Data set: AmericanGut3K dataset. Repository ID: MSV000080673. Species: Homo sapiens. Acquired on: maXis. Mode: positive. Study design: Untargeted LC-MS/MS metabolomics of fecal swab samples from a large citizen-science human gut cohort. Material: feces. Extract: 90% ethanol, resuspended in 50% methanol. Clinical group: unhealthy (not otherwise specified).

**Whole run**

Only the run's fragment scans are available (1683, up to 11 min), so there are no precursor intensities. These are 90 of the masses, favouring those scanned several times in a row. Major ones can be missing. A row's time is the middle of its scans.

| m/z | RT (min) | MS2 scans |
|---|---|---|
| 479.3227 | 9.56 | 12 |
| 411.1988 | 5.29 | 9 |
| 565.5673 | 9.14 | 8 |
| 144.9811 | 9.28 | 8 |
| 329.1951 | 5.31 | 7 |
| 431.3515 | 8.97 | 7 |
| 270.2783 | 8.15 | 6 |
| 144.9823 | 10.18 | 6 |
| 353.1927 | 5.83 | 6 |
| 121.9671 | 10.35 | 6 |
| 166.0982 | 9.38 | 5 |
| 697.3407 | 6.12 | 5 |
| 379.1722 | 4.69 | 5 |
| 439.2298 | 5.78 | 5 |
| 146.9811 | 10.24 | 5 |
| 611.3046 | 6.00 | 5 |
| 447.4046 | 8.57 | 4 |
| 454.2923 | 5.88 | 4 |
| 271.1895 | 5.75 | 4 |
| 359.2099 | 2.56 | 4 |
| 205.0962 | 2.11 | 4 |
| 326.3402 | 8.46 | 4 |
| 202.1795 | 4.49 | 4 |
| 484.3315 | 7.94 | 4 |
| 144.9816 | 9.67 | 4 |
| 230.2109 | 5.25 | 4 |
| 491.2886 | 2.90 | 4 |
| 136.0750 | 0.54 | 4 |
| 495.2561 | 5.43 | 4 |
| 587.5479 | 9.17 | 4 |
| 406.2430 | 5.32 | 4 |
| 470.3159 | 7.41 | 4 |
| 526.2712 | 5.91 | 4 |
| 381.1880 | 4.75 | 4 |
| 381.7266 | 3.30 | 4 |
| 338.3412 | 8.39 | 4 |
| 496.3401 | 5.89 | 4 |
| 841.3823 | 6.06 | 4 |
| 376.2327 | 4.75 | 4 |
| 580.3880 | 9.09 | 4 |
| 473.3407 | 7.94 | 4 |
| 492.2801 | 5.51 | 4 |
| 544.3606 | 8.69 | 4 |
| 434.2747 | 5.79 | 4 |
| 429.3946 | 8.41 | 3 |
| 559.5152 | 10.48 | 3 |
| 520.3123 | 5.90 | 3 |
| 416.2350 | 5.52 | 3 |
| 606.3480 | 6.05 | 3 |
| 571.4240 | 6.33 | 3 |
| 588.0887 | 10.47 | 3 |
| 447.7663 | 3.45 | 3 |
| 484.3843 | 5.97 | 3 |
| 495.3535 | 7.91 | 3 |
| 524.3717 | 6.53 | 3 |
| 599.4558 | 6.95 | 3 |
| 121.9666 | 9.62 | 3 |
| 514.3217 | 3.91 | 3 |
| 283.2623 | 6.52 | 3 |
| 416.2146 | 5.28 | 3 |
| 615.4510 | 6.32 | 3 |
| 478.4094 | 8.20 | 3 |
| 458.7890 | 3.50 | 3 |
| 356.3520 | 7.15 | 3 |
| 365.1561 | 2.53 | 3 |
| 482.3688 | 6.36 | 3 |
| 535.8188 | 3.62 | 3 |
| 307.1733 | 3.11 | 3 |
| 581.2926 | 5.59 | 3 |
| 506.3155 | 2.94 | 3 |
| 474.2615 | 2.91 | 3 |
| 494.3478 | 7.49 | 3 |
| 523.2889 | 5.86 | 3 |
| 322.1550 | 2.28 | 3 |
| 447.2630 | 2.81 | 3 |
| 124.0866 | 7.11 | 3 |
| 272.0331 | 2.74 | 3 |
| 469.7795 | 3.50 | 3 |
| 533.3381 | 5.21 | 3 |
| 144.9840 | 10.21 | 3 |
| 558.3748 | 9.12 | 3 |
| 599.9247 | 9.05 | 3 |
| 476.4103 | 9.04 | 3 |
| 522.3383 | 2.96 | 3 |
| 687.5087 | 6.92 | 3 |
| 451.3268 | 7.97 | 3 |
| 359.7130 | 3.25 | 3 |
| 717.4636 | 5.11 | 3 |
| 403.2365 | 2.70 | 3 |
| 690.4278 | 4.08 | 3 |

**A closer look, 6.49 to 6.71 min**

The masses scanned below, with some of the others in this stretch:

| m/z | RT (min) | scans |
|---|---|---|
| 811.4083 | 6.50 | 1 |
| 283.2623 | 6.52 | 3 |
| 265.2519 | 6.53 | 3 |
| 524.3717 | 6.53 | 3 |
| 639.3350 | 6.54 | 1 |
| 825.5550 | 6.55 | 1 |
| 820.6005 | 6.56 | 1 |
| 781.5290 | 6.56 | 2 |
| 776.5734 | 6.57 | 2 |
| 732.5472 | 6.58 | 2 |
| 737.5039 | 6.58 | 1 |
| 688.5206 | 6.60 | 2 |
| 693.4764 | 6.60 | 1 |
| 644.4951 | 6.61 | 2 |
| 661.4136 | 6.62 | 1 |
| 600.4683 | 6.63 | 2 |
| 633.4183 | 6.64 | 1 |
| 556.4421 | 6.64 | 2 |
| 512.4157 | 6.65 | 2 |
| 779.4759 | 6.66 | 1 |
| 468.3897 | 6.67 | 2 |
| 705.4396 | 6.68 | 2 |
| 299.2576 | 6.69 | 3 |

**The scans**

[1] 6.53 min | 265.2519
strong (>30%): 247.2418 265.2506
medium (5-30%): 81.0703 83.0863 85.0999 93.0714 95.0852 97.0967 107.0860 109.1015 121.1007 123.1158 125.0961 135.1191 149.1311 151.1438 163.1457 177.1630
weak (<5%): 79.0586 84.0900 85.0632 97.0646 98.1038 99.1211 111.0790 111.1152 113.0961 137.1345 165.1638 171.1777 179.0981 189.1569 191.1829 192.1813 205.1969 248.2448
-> Probably FA 18:1, C18H34O2, as [M+H-H2O]+. Estimated probability 0.80.
Peaks:
m/z 265.2506 C18H33O+ precursor
m/z 247.2418 C18H31+ (H2O lost)
m/z 177.1630 C13H21+ (C5H12O lost)
m/z 165.1638 C12H21+
m/z 149.1311 C11H17+
m/z 125.0961 C8H13O+
m/z 123.1158 C9H15+
m/z 121.1007 C9H13+
m/z 113.0961 C7H13O+
m/z 109.1015 C8H13+
m/z 107.0860 C8H11+
m/z 97.0646 C6H9O+
m/z 95.0852 C7H11+
m/z 83.0863 C6H11+
m/z 81.0703 C6H9+

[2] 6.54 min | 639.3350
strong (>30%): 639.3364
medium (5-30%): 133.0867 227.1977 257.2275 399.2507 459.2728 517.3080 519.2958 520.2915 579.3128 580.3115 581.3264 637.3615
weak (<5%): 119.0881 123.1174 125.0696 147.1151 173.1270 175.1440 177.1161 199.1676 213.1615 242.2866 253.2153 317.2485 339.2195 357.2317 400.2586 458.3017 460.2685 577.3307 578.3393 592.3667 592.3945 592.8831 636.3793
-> Tentative composition C31H52NaO12+. A better scan would help confirm this. Estimated probability 0.79.
Peaks:
m/z 639.3364 C31H52NaO12+ precursor
m/z 581.3264 C29H50NaO10+ (C2H2O2 lost)
m/z 579.3128 C29H48NaO10+ (C2H4O2 lost)
m/z 578.3393 C30H51NaO9+•
m/z 577.3307 C30H50NaO9+ (CH2O3 lost)
m/z 519.2958 C29H43O8+
m/z 460.2685 C23H40O9+•
m/z 459.2728 C25H40NaO6+
m/z 400.2586 C23H37NaO4+•
m/z 399.2507 C23H36NaO4+
m/z 317.2485 C21H33O2+
m/z 257.2275 C19H29+
m/z 253.2153 C16H29O2+
m/z 199.1676 C12H23O2+
m/z 123.1174 C9H15+

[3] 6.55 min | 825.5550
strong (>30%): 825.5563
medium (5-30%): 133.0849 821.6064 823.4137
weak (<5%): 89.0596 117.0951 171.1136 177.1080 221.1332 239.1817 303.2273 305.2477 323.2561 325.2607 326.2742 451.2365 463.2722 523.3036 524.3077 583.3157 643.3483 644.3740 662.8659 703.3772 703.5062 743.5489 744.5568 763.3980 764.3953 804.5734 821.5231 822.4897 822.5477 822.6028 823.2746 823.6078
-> Tentative composition C40H82NaO15+. This ion alone may not settle the call.

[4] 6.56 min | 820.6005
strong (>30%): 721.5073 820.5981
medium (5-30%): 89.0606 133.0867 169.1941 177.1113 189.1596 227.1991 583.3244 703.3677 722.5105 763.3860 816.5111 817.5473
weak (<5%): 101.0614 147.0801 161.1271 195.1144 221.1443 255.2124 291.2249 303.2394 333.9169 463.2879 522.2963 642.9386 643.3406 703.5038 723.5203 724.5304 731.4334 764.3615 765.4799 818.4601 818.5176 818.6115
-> Tentative composition C40H86NO15+. A better scan would help confirm this.

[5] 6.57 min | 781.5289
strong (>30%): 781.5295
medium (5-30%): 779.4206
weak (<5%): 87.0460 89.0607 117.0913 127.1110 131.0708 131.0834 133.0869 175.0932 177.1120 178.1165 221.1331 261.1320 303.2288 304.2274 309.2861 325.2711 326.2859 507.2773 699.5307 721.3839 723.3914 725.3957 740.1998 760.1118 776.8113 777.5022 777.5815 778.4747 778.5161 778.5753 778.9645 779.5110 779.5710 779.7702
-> Tentative composition C38H78NaO14+. This ion alone may not settle the call.

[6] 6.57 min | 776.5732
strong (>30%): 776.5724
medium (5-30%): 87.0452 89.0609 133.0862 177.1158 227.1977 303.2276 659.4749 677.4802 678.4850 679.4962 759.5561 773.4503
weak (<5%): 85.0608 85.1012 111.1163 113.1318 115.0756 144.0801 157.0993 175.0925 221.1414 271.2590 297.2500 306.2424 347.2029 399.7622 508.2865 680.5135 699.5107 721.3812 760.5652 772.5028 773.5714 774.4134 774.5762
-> Tentative composition C38H82NO14+. A better scan would help confirm this.

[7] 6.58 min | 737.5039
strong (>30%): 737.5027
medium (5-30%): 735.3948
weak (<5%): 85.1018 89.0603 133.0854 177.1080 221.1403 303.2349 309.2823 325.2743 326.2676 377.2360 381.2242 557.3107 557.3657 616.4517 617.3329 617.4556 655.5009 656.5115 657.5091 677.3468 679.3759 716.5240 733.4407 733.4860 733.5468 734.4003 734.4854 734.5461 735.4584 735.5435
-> Tentative composition C36H74NaO13+. This ion alone may not settle the call.

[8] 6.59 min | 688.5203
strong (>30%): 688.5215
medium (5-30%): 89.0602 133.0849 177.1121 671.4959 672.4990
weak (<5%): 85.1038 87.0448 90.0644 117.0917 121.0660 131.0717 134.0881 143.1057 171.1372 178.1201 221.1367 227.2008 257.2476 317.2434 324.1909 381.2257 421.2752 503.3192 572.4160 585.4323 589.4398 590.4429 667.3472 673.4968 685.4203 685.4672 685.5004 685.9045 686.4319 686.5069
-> C34H74NO12+; most likely C34H70O12 as [M+NH4]+. No structure assigned. Estimated probability 0.75. Likely class: Organooxygen compounds.
Peaks:
m/z 688.5215 C34H74NO12+ precursor
m/z 671.4959 C34H71O12+ (NH3 lost)
m/z 585.4323 C33H61O8+
m/z 572.4160 C31H58NO8+
m/z 257.2476 C16H33O2+
m/z 227.2008 C14H27O2+
m/z 221.1367 C10H21O5+
m/z 171.1372 C10H19O2+
m/z 143.1057 C8H15O2+
m/z 117.0917 C6H13O2+
m/z 89.0602 C4H9O2+
m/z 87.0448 C4H7O2+
Ranked candidates for C34H70O12 [M+NH4]+:
CCCCCCCCCCCCOCCOCCOCCOCCOCCOCCOCCOCCOCCOCCOCCO, p=0.29
CCCCCCCCCOCCOCCOCCOCCOCCOCCOCCOCCOCCOCCOCCOCCC, p=0.03
not listed, p=0.68

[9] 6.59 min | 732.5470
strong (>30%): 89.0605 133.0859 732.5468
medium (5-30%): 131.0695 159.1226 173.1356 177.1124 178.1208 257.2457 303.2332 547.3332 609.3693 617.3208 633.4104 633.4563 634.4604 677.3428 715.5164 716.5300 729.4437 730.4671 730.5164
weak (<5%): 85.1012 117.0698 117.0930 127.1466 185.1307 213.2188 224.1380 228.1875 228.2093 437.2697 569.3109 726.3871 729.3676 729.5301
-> C36H78NO13+; most likely C36H74O13 as [M+NH4]+. No structure assigned. Estimated probability 0.76. Likely class: Organooxygen compounds.
Peaks:
m/z 732.5468 C36H78NO13+ precursor
m/z 715.5164 C36H75O13+ (NH3 lost)
m/z 633.4563 C34H65O10+
m/z 547.3332 C24H51O13+
m/z 303.2332 C20H31O2+
m/z 257.2457 C16H33O2+
m/z 228.1875 C17H24+•
m/z 131.0695 C6H11O3+
m/z 117.0698 C9H9+
m/z 89.0605 C4H9O2+
m/z 85.1012 C6H13+
Ranked candidates for C36H74O13 [M+NH4]+:
CCCCCCCCCCCCOCCOCCOCCOCCOCCOCCOCCOCCOCCOCCOCCOCCO, p=0.38
not listed, p=0.62

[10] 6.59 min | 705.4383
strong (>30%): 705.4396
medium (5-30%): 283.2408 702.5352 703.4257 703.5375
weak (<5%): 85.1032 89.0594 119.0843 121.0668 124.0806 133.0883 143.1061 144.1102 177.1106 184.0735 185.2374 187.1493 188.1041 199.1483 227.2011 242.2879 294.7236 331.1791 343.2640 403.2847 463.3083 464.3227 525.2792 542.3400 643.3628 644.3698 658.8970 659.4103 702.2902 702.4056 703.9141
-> Tentative composition C36H65O13+. A better scan would help confirm this.

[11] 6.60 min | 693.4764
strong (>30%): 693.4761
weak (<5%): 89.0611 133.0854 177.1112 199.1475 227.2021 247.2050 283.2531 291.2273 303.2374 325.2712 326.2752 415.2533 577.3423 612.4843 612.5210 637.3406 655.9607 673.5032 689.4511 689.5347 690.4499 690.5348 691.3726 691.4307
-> Comes out with scan 8, and the two masses fit one molecule, C34H70O12, as [M+NH4]+ there and [M+Na]+ here. Without that clue: Tentative composition C36H69O12+. A better scan would help confirm this.

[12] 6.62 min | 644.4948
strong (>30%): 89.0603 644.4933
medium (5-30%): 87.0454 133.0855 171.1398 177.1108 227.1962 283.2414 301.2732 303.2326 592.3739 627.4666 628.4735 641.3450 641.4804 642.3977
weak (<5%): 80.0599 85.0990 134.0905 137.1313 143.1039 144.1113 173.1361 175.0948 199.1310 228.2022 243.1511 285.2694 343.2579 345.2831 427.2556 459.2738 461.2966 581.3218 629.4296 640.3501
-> Likely CCCCCCCCCCCCOCCOCCOCCOCCOCCOCCOCCOCCOCCOCCO or a close isomer (C32H66O11, [M+NH4]+). Estimated probability 0.71.
Peaks:
m/z 644.4933 C32H70NO11+ precursor
m/z 627.4666 C32H67O11+ (NH3 lost)
m/z 303.2326 C20H31O2+
m/z 301.2732 C18H37O3+
m/z 283.2414 C21H31+
m/z 137.1313 C10H17+
m/z 89.0603 C4H9O2+

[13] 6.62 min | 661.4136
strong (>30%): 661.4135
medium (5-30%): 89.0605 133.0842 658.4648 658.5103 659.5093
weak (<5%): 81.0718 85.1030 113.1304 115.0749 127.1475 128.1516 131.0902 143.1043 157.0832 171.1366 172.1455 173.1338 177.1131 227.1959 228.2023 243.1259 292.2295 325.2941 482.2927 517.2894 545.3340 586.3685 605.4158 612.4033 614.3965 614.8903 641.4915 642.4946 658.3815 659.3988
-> Tentative composition C34H61O12+. A better scan would help confirm this.

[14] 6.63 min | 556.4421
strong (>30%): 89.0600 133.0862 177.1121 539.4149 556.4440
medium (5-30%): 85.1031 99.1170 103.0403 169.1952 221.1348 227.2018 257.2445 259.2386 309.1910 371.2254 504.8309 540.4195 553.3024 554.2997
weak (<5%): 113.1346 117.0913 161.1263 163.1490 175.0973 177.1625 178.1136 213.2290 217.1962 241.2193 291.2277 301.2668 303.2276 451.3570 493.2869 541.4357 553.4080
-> C28H62NO9+; most likely C28H58O9 as [M+NH4]+. No structure assigned. A better scan would help confirm this. Estimated probability 0.84.
Peaks:
m/z 556.4440 C28H62NO9+ precursor
m/z 539.4149 C28H59O9+ (NH3 lost)
m/z 371.2254 C16H35O9+
m/z 177.1625 C13H21+
m/z 175.0973 C8H15O4+
m/z 169.1952 C12H25+
m/z 117.0913 C6H13O2+
m/z 99.1170 C7H15+
m/z 89.0600 C4H9O2+
Ranked candidates for C28H58O9 [M+NH4]+:
Octaethylene glycol monododecyl ether, CCCCCCCCCCCCOCCOCCOCCOCCOCCOCCOCCOCCO, p=0.40
not listed, p=0.60

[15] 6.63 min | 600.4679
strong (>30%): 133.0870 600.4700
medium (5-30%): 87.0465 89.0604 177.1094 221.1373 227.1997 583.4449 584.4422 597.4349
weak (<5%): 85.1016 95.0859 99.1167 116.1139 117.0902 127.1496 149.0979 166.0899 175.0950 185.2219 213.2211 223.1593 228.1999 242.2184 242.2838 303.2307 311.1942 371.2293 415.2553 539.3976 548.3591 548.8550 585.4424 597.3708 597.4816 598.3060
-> Ion formula C30H66NO10+; adduct and structure open.

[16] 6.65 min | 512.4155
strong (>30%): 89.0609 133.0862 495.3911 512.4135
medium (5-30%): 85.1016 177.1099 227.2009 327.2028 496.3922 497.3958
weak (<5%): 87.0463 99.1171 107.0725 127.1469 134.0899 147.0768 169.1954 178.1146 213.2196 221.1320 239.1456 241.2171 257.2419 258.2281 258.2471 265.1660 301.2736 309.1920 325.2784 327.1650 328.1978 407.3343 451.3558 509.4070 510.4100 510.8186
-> Tentatively Dodecylheptaglycol, CCCCCCCCCCCCOCCOCCOCCOCCOCCOCCOCCO or a related isomer (C26H54O8, [M+NH4]+). Estimated probability 0.67. Likely class: Organooxygen compounds.
Peaks:
m/z 512.4135 C26H58NO8+ precursor
m/z 495.3911 C26H55O8+ (NH3 lost)
m/z 327.2028 C14H31O8+
m/z 241.2171 C15H29O2+
m/z 227.2009 C14H27O2+
m/z 127.1469 C9H19+
m/z 99.1171 C7H15+
m/z 85.1016 C6H13+

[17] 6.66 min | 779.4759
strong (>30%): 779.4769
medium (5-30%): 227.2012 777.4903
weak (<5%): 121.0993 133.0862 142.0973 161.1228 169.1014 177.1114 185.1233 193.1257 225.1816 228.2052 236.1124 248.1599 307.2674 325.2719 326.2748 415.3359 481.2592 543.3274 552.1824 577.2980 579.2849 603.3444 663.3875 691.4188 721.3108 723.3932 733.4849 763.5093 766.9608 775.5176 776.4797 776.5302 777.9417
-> By mass alone: 169.1014 C13H13+.

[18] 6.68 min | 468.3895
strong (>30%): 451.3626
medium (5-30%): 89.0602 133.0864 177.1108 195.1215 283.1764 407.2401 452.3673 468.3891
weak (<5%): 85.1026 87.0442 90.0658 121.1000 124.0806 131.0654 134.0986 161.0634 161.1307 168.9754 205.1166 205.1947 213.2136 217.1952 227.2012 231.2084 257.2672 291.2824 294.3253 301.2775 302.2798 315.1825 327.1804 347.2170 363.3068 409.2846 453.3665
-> Tentatively Hexaethylene glycol monododecyl ether, CCCCCCCCCCCCOCCOCCOCCOCCOCCOCCO or a related isomer (C24H50O7, [M+NH4]+). Estimated probability 0.66.
Peaks:
m/z 468.3891 C24H54NO7+ precursor
m/z 451.3626 C24H51O7+ (NH3 lost)
m/z 227.2012 C14H27O2+
m/z 195.1215 C8H19O5+
m/z 121.1000 C9H13+

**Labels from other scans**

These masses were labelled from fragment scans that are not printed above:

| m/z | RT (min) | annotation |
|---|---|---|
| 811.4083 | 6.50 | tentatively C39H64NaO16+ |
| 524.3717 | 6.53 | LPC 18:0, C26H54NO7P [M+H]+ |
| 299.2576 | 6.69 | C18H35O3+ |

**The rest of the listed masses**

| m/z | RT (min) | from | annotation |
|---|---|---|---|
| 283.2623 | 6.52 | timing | probably [M+H]+ of the molecule that gives 265.2519 (likely FA 18:1) |
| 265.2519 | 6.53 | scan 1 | likely FA 18:1, C18H34O2 [M+H-H2O]+ |
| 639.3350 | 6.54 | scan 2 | tentatively C31H52NaO12+ |
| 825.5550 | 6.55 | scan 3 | tentatively C40H82NaO15+ |
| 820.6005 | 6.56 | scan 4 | tentatively C40H86NO15+, in a PEG-type series, so probably a contaminant |
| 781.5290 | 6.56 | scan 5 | tentatively C38H78NaO14+ |
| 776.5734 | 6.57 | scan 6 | tentatively C38H82NO14+, in a PEG-type series, so probably a contaminant |
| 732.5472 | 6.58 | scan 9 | probably C36H74O13 [M+NH4]+, in a PEG-type series, so probably a contaminant |
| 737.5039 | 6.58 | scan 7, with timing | probably [M+Na]+ of the molecule that gives 732.5472 (C36H74O13), in a PEG-type series, so probably a contaminant |
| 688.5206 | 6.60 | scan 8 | probably C34H70O12 [M+NH4]+, in a PEG-type series, so probably a contaminant |
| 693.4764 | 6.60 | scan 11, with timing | tentatively C36H69O12+, though it may just be [M+Na]+ of the molecule that gives 688.5206 (C34H70O12) |
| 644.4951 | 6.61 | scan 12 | likely CCCCCCCCCCCCOCCOCCOCCOCCOCCOCCOCCOCCOCCOCCO or an isomer, C32H66O11 [M+NH4]+, usually a lab contaminant |
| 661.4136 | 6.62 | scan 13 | tentatively C34H61O12+ |
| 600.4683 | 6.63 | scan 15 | probably C30H66NO10+, in a PEG-type series, so probably a contaminant |
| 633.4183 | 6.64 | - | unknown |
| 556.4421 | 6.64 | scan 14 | probably C28H58O9 [M+NH4]+, in a PEG-type series, so probably a contaminant |
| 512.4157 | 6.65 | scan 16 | tentatively Dodecylheptaglycol or an isomer, C26H54O8 [M+NH4]+, usually a lab contaminant |
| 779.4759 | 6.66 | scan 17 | unknown |
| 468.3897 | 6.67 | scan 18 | tentatively Hexaethylene glycol monododecyl ether or an isomer, C24H50O7 [M+NH4]+, usually a lab contaminant |
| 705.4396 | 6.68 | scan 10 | tentatively C36H65O13+ |

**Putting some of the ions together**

- At 6.53 min, 2 masses probably come from one molecule, likely FA 18:1 (C18H34O2): 265.2519 [M+H-H2O]+ and 283.2623 [M+H]+.
- At 6.58 min, 2 masses probably come from one molecule, C36H74O13, in a PEG-type series, so probably a contaminant: 732.5472 [M+NH4]+ and 737.5039 [M+Na]+.